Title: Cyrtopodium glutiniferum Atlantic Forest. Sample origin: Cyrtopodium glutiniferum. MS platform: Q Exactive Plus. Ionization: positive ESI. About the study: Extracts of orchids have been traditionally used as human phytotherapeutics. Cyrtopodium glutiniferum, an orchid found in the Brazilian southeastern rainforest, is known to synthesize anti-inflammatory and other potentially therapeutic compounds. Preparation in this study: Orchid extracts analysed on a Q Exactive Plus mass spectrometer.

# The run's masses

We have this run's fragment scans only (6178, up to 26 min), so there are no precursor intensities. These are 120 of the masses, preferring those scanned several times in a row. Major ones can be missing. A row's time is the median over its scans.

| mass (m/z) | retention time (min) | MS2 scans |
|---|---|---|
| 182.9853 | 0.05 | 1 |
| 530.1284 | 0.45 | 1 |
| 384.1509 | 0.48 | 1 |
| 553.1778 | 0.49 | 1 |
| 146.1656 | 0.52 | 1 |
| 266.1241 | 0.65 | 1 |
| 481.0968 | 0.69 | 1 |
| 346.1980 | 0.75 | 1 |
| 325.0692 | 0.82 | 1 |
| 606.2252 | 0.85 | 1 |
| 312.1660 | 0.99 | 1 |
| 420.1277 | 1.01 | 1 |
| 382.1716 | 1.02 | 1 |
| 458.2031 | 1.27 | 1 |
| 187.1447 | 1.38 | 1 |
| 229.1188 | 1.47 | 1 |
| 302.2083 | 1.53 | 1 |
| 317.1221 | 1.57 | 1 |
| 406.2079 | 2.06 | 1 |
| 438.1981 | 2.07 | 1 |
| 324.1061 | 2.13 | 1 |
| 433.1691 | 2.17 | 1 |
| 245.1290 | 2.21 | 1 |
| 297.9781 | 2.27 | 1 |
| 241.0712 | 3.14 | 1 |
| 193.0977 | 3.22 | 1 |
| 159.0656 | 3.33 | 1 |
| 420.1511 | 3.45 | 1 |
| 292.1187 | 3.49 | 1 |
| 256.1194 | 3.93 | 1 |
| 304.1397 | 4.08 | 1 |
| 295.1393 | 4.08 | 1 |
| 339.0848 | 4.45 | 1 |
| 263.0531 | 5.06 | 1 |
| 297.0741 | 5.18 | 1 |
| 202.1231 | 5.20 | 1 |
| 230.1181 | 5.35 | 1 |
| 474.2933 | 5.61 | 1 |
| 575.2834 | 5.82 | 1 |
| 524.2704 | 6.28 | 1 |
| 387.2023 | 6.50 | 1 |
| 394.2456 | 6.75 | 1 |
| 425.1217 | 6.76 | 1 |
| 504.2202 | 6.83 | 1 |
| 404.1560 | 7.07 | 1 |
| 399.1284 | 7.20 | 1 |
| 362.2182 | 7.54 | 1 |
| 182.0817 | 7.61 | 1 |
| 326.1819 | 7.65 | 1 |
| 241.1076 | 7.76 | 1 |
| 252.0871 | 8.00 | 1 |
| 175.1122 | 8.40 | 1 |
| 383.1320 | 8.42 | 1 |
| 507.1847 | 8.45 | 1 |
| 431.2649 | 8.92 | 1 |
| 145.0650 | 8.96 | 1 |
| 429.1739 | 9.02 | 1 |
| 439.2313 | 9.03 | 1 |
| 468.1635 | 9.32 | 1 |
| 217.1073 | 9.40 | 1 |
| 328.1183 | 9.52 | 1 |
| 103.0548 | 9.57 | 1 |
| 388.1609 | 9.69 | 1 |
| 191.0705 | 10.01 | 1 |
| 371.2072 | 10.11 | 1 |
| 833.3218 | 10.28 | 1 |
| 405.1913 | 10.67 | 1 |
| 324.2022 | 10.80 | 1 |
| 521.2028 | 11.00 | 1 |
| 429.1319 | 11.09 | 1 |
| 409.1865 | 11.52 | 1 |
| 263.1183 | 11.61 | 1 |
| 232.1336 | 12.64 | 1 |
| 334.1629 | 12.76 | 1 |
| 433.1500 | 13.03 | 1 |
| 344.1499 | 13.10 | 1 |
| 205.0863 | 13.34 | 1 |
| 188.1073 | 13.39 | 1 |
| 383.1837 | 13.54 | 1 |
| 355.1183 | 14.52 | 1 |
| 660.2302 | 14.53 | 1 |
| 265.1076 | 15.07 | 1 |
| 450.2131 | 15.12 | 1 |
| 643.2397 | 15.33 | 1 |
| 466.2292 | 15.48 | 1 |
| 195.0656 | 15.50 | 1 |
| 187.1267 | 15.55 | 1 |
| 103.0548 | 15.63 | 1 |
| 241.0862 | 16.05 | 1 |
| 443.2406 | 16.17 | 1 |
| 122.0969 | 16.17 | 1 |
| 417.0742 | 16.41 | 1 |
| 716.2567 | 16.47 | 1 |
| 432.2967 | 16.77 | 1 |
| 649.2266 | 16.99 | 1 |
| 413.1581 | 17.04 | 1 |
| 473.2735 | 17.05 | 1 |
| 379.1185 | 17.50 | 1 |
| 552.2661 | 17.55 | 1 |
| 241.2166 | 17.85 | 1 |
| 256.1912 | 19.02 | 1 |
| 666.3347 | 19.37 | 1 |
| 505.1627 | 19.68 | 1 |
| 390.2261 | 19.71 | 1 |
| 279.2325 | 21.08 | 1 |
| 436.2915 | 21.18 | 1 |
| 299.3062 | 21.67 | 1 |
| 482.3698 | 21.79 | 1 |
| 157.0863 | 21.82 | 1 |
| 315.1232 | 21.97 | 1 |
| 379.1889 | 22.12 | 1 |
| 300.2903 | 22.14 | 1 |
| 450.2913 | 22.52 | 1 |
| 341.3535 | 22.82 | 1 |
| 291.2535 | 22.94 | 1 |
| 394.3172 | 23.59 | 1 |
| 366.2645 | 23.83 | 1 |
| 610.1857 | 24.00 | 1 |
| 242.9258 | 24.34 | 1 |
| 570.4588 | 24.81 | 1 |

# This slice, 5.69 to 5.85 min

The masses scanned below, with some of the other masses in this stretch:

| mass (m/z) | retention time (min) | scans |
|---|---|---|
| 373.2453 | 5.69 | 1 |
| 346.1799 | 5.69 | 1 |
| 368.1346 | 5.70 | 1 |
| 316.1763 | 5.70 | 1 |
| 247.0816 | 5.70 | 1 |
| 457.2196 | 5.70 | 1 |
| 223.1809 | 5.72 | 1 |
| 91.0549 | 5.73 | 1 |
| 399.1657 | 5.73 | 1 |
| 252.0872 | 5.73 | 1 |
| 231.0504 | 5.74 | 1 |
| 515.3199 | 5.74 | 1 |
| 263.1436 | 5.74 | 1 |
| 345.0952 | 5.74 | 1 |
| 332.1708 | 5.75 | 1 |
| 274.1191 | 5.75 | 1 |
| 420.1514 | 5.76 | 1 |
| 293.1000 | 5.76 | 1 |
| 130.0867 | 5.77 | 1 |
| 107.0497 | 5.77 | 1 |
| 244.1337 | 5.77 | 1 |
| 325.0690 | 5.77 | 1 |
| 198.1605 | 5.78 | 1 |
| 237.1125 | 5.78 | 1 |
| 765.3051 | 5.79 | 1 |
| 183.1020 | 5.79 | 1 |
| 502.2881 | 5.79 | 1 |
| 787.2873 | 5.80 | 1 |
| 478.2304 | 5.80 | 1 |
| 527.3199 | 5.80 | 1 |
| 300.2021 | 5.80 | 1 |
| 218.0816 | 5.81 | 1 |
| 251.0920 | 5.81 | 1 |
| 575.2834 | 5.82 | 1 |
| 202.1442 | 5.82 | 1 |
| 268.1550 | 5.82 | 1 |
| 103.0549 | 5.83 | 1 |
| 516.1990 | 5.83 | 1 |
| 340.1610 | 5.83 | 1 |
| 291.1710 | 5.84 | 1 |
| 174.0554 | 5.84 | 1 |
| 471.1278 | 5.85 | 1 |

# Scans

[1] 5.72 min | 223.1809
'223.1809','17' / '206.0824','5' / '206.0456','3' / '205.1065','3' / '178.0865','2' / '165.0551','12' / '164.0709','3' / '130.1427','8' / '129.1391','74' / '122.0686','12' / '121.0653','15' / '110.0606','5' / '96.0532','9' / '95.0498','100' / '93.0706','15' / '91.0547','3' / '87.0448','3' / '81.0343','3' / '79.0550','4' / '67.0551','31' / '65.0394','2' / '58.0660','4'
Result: Likely formula C13H22N2O ([M+H]+, ion C13H23N2O+). Estimated probability 0.94.
Ranked candidates for C13H22N2O [M+H]+: 0.28 Nigragillin, CC=CC=CC(=O)N1CC(C)N(C)CC1C; 0.10 1-(2,4,6-trimethylpiperazin-1-yl)hexa-2,4-dien-1-one, CC=CC=CC(=O)N1C(C)CN(C)CC1C; 0.62 none of these
Peaks: m/z 58.0660 C3H8N+; m/z 67.0551 C5H7+; m/z 79.0550 C6H7+; m/z 93.0706 C7H9+; m/z 95.0498 C6H7O+; m/z 110.0606 C6H8NO+; m/z 121.0653 C8H9O+; m/z 129.1391 C7H17N2+ (loss of C6H6O); m/z 223.1809 C13H23N2O+ precursor

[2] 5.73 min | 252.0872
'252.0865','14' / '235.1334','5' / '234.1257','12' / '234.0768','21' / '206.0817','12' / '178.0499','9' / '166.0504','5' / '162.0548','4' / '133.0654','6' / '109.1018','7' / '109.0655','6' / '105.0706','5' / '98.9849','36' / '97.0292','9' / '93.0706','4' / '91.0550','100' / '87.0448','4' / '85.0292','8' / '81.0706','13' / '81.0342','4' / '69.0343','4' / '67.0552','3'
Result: Composition C12H14NO5+; not identified further. Estimated probability 0.99.
Peaks: m/z 69.0343 C4H5O+; m/z 81.0342 C5H5O+; m/z 81.0706 C6H9+; m/z 85.0292 C4H5O2+; m/z 87.0448 C4H7O2+; m/z 91.0550 C7H7+; m/z 97.0292 C5H5O2+; m/z 105.0706 C8H9+; m/z 109.0655 C7H9O+; m/z 133.0654 C9H9O+; m/z 166.0504 C8H8NO3+ (loss of C4H6O2); m/z 178.0499 C9H8NO3+ (loss of C3H6O2); m/z 206.0817 C11H12NO3+ (loss of CH2O2); m/z 234.0768 C12H12NO4+ (loss of H2O); m/z 252.0865 C12H14NO5+ precursor

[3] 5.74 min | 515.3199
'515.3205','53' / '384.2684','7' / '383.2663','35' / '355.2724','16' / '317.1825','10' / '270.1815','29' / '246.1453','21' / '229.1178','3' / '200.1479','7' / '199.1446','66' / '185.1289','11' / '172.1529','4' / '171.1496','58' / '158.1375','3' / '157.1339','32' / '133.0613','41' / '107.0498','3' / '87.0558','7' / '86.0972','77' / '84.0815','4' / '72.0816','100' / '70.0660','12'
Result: Likely formula C23H42N6O7 ([M+H]+, ion C23H43N6O7+). Estimated probability 0.98. Class: Carboxylic acids and derivatives.
Peaks: m/z 70.0660 C4H8N+; m/z 72.0816 C4H10N+; m/z 86.0972 C5H12N+; m/z 87.0558 C3H7N2O+; m/z 133.0613 C4H9N2O3+; m/z 157.1339 C8H17N2O+; m/z 171.1496 C9H19N2O+; m/z 185.1289 C9H17N2O2+; m/z 199.1446 C10H19N2O2+; m/z 246.1453 C10H20N3O4+; m/z 270.1815 C11H22N6O2+•; m/z 355.2724 C18H35N4O3+; m/z 383.2663 C19H35N4O4+; m/z 515.3205 C23H43N6O7+ precursor

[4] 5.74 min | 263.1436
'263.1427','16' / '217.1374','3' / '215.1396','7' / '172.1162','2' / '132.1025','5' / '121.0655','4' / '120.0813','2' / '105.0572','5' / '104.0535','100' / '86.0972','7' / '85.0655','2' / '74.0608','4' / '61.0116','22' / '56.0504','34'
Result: Likely formula C11H22N2O3S ([M+H]+, ion C11H23N2O3S+). Estimated probability 0.99. Class: Carboxylic acids and derivatives.
Peaks: m/z 56.0504 C3H6N+; m/z 61.0116 C2H5S+; m/z 74.0608 C3H8NO+; m/z 86.0972 C5H12N+; m/z 104.0535 C4H10NS+; m/z 132.1025 C6H14NO2+; m/z 215.1396 C10H19N2O3+ (loss of CH4S); m/z 263.1427 C11H23N2O3S+ precursor

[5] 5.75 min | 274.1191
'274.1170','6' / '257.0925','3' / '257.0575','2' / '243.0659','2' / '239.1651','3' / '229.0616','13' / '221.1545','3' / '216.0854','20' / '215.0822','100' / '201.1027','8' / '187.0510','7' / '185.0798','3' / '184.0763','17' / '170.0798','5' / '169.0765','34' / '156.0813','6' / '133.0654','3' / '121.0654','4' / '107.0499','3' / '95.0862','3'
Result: Likely formula C14H15N3O3 ([M+H]+, ion C14H16N3O3+). Estimated probability 0.85.
Ranked candidates for C14H15N3O3 [M+H]+: 0.20 NC(=O)CC1NC(C(=O)O)Cc2c1[nH]c1ccccc21 (in silico); 0.80 none of these
Peaks: m/z 156.0813 C11H10N+; m/z 169.0765 C11H9N2+; m/z 184.0763 C12H10NO+ (loss of C2H6N2O2); m/z 187.0510 C10H7N2O2+ (loss of C4H9NO); m/z 201.1027 C12H13N2O+ (loss of C2H3NO2); m/z 215.0822 C12H11N2O2+ (loss of C2H5NO); m/z 229.0616 C12H9N2O3+ (loss of C2H7N); m/z 274.1170 C14H16N3O3+ precursor

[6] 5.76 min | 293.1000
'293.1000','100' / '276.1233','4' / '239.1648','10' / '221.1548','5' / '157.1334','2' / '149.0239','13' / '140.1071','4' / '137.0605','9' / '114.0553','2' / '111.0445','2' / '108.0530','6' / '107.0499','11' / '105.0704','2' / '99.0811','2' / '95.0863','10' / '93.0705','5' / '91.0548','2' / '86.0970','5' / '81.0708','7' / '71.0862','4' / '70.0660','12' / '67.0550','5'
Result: Small ions: 137.0605 C8H9O2+, 114.0553 C5H8NO2+, 111.0445 C6H7O2+, 107.0499 C7H7O+, 105.0704 C8H9+, 99.0811 C6H11O+, 95.0863 C7H11+, 93.0705 C7H9+, 91.0548 C7H7+, 86.0970 C5H12N+, 81.0708 C6H9+, 71.0862 C5H11+, 67.0550 C5H7+.

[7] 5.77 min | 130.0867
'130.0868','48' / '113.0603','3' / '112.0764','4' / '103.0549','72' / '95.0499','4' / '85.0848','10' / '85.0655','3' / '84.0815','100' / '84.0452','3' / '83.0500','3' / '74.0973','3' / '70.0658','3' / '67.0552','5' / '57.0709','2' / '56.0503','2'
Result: Likely formula C6H11NO2 ([M+H]+, ion C6H12NO2+). Estimated probability 0.91.
Peaks: m/z 67.0552 C5H7+ (loss of CH5NO2); m/z 84.0815 C5H10N+ (loss of CH2O2); m/z 112.0764 C6H10NO+ (loss of H2O); m/z 130.0868 C6H12NO2+ precursor

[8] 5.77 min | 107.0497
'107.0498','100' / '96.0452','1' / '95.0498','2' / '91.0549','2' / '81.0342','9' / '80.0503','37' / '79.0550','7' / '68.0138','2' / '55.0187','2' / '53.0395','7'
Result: Composition C7H7O+; not identified further. Possibly formed in the source.

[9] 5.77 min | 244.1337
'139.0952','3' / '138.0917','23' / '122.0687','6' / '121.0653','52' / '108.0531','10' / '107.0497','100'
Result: Composition C15H18NO2+; not identified further. Estimated probability 1.00.
Peaks: m/z 107.0497 C7H7O+; m/z 121.0653 C8H9O+; m/z 138.0917 C8H12NO+

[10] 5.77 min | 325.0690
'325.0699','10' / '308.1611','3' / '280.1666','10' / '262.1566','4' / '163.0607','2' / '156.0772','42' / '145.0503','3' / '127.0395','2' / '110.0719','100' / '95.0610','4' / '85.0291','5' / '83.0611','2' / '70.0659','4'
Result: Small ions: 156.0772 C6H10N3O2+, 110.0719 C5H8N3+, 85.0291 C4H5O2+.

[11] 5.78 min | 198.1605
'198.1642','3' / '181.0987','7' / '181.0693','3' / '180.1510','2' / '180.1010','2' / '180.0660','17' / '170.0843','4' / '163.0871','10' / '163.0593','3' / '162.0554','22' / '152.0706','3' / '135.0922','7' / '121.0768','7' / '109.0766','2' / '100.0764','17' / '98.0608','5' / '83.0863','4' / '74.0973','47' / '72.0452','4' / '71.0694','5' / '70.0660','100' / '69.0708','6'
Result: Tentative composition C10H20N3O+. This ion alone may not settle the call. Estimated probability 0.87.
Peaks: m/z 69.0708 C5H9+; m/z 70.0660 C4H8N+; m/z 74.0973 C4H12N+; m/z 98.0608 C5H8NO+; m/z 100.0764 C5H10NO+ (loss of C5H10N2); m/z 121.0768 C7H9N2+; m/z 135.0922 C8H11N2+

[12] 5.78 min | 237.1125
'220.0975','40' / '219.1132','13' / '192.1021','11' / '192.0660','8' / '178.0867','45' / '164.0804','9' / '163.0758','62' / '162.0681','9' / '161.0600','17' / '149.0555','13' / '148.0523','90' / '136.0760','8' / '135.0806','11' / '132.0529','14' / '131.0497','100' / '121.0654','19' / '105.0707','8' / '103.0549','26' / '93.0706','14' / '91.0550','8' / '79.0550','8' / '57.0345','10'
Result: Likely formula C13H16O4 ([M+H]+, ion C13H17O4+). This scan alone may not settle the call. Estimated probability 0.91.
Peaks: m/z 57.0345 C3H5O+; m/z 79.0550 C6H7+; m/z 91.0550 C7H7+; m/z 93.0706 C7H9+; m/z 103.0549 C8H7+; m/z 105.0707 C8H9+; m/z 121.0654 C8H9O+; m/z 131.0497 C9H7O+; m/z 135.0806 C9H11O+; m/z 148.0523 C9H8O2+•; m/z 161.0600 C10H9O2+ (loss of C3H8O2); m/z 163.0758 C10H11O2+ (loss of C3H6O2)

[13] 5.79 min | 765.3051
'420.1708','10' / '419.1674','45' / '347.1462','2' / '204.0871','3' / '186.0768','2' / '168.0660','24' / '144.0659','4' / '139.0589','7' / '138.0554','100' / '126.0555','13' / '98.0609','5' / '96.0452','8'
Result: Small ions: 168.0660 C8H10NO3+, 138.0554 C7H8NO2+, 126.0555 C6H8NO2+, 96.0452 C5H6NO+.

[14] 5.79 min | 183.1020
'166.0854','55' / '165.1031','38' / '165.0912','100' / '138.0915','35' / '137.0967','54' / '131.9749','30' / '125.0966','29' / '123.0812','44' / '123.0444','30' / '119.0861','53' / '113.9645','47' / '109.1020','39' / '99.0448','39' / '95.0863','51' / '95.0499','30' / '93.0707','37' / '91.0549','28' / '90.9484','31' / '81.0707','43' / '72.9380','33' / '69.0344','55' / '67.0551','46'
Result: Neutral losses: H2O to 165.0912, CH2O2 to 137.0967, C2H4O2 to 123.0812, CH2O2 + H2O to 119.0861. Small ions: 137.0967 C9H13O+, 125.0966 C8H13O+, 123.0812 C8H11O+, 123.0444 C7H7O2+, 119.0861 C9H11+, 109.1020 C8H13+, 99.0448 C5H7O2+, 95.0863 C7H11+, 95.0499 C6H7O+, 93.0707 C7H9+, 91.0549 C7H7+, 81.0707 C6H9+, 69.0344 C4H5O+.

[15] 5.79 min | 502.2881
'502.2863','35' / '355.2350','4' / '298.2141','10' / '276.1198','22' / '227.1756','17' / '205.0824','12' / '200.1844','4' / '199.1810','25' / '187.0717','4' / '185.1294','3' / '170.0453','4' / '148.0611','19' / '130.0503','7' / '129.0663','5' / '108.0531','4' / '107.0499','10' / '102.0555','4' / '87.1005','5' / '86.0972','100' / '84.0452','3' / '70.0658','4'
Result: Likely formula C22H39N5O8 ([M+H]+, ion C22H40N5O8+). Estimated probability 0.99. Class: Polypeptides.
Peaks: m/z 86.0972 C5H12N+; m/z 102.0555 C4H8NO2+; m/z 107.0499 C7H7O+; m/z 129.0663 C5H9N2O2+; m/z 130.0503 C5H8NO3+; m/z 148.0611 C5H10NO4+; m/z 199.1810 C11H23N2O+; m/z 205.0824 C7H13N2O5+; m/z 276.1198 C10H18N3O6+; m/z 298.2141 C15H28N3O3+; m/z 502.2863 C22H40N5O8+ precursor

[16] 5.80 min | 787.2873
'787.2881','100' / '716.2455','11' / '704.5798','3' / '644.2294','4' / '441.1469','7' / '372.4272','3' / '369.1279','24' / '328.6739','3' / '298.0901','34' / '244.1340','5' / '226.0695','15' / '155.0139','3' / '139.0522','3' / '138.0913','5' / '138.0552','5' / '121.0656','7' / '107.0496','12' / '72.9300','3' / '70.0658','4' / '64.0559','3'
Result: Small ions: 121.0656 C8H9O+, 107.0496 C7H7O+, 70.0658 C4H8N+.

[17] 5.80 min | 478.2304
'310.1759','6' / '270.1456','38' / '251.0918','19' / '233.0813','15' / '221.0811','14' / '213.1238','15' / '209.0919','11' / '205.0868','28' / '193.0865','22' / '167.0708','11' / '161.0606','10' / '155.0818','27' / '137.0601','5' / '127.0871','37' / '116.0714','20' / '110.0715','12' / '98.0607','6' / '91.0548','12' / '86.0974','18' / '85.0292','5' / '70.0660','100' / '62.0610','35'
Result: Small ions: 155.0818 C7H11N2O2+, 127.0871 C6H11N2O+, 116.0714 C5H10NO2+, 110.0715 C5H8N3+, 98.0607 C5H8NO+, 91.0548 C7H7+, 86.0974 C5H12N+, 85.0292 C4H5O2+.

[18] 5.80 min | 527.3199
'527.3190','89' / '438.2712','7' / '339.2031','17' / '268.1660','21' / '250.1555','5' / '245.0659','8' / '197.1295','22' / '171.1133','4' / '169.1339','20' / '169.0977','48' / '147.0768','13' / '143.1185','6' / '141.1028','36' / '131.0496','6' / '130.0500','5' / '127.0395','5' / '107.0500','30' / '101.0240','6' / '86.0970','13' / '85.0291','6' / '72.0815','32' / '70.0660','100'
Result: Likely formula C24H42N6O7 ([M+H]+, ion C24H43N6O7+). Estimated probability 0.99.
Peaks: m/z 70.0660 C4H8N+; m/z 72.0815 C4H10N+; m/z 85.0291 C4H5O2+; m/z 86.0970 C5H12N+; m/z 101.0240 C4H5O3+; m/z 107.0500 C7H7O+; m/z 127.0395 C6H7O3+; m/z 130.0500 C5H8NO3+; m/z 131.0496 C9H7O+; m/z 141.1028 C7H13N2O+; m/z 143.1185 C7H15N2O+; m/z 147.0768 C5H11N2O3+; m/z 169.0977 C8H13N2O2+; m/z 169.1339 C9H17N2O+; m/z 171.1133 C8H15N2O2+; m/z 197.1295 C10H17N2O2+; m/z 250.1555 C13H20N3O2+; m/z 527.3190 C24H43N6O7+ precursor

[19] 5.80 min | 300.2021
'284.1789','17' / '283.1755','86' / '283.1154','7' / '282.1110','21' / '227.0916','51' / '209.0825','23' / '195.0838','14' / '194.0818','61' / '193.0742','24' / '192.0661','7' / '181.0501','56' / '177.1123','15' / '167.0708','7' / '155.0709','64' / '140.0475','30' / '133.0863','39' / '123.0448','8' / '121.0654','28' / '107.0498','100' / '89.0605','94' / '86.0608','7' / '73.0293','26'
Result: Tentatively Hexaethylene glycol, OCCOCCOCCOCCOCCOCCO (C12H26O7, [M+NH4]+). Estimated probability 0.57.
Ranked candidates for C12H26O7 [M+NH4]+: 0.57 Hexaethylene glycol, OCCOCCOCCOCCOCCOCCO; 0.43 none of these
Peaks: m/z 73.0293 C3H5O2+; m/z 89.0605 C4H9O2+; m/z 107.0498 C7H7O+; m/z 121.0654 C8H9O+; m/z 123.0448 C7H7O2+; m/z 133.0863 C6H13O3+; m/z 140.0475 C7H8O3+•; m/z 155.0709 C8H11O3+

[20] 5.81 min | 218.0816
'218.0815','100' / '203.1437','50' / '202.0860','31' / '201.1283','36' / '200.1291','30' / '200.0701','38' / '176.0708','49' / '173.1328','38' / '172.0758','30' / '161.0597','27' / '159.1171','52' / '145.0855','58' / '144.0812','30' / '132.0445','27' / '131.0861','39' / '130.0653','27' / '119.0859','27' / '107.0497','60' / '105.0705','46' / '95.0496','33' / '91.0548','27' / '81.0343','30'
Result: Composition C12H12NO3+; not identified further. This ion alone may not settle the call. Estimated probability 0.94.
Peaks: m/z 81.0343 C5H5O+; m/z 91.0548 C7H7+; m/z 95.0496 C6H7O+; m/z 105.0705 C8H9+; m/z 107.0497 C7H7O+; m/z 119.0859 C9H11+ (loss of C3HNO3); m/z 130.0653 C9H8N+ (loss of C3H4O3); m/z 131.0861 C10H11+ (loss of C2HNO3); m/z 132.0445 C8H6NO+ (loss of C4H6O2); m/z 144.0812 C10H10N+ (loss of C2H2O3); m/z 161.0597 C10H9O2+ (loss of C2H3NO); m/z 172.0758 C11H10NO+ (loss of CH2O2); m/z 176.0708 C10H10NO2+ (loss of C2H2O); m/z 218.0815 C12H12NO3+ precursor

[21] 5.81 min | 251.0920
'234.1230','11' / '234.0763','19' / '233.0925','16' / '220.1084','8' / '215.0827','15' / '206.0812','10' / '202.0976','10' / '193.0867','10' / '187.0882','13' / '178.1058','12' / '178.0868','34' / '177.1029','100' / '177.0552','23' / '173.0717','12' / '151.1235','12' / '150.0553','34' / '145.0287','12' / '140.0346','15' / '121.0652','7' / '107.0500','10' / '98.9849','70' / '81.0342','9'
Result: Tentative composition C13H15O5+. This ion alone may not settle the call. Much of the strong signal is not assigned to this ion.

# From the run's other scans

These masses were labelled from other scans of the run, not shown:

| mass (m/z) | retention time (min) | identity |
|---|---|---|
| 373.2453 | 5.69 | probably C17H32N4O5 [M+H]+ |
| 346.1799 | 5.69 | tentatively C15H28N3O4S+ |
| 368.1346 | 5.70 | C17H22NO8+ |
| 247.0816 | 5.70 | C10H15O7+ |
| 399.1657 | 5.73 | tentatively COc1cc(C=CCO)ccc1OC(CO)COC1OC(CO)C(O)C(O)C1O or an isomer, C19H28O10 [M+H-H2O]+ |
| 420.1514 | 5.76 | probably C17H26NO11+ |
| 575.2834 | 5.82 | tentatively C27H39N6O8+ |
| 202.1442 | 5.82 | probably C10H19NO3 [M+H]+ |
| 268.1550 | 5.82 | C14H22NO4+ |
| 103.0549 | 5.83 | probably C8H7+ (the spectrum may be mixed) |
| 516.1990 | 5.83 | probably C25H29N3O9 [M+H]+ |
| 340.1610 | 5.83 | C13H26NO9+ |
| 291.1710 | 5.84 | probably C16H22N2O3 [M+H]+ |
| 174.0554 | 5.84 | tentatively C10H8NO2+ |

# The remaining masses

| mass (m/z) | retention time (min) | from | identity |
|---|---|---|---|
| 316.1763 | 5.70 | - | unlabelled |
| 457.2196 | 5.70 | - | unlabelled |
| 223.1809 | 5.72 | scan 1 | probably C13H22N2O [M+H]+ |
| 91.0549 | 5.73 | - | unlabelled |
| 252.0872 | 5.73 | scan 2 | C12H14NO5+ |
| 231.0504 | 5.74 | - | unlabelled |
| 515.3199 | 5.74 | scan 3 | probably C23H42N6O7 [M+H]+ |
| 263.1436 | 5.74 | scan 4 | probably C11H22N2O3S [M+H]+ |
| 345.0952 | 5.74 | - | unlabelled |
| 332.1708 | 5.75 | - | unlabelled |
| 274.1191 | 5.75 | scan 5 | probably C14H15N3O3 [M+H]+ |
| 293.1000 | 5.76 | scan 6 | unlabelled |
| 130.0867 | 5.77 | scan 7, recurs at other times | probably C6H11NO2 [M+H]+ (perhaps background, or a peak's tail) |
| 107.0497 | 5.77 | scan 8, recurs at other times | probably C7H7O+ (perhaps background, or a peak's tail) |
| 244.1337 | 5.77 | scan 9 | C15H18NO2+ |
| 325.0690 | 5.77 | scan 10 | unlabelled |
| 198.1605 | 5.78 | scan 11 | tentatively C10H20N3O+ |
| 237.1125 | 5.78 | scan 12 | probably C13H16O4 [M+H]+ |
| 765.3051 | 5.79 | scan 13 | unlabelled |
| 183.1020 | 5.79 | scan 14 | unlabelled |
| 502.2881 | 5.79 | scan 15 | probably C22H39N5O8 [M+H]+ |
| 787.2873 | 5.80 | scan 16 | unlabelled |
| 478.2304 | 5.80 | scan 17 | unlabelled |
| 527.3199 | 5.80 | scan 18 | probably C24H42N6O7 [M+H]+ |
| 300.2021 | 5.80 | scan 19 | tentatively Hexaethylene glycol, C12H26O7 [M+NH4]+, usually a lab contaminant |
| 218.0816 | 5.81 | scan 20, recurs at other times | probably C12H12NO3+ (perhaps background, or a peak's tail) |
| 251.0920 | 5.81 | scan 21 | tentatively C13H15O5+ (the spectrum may be mixed) |
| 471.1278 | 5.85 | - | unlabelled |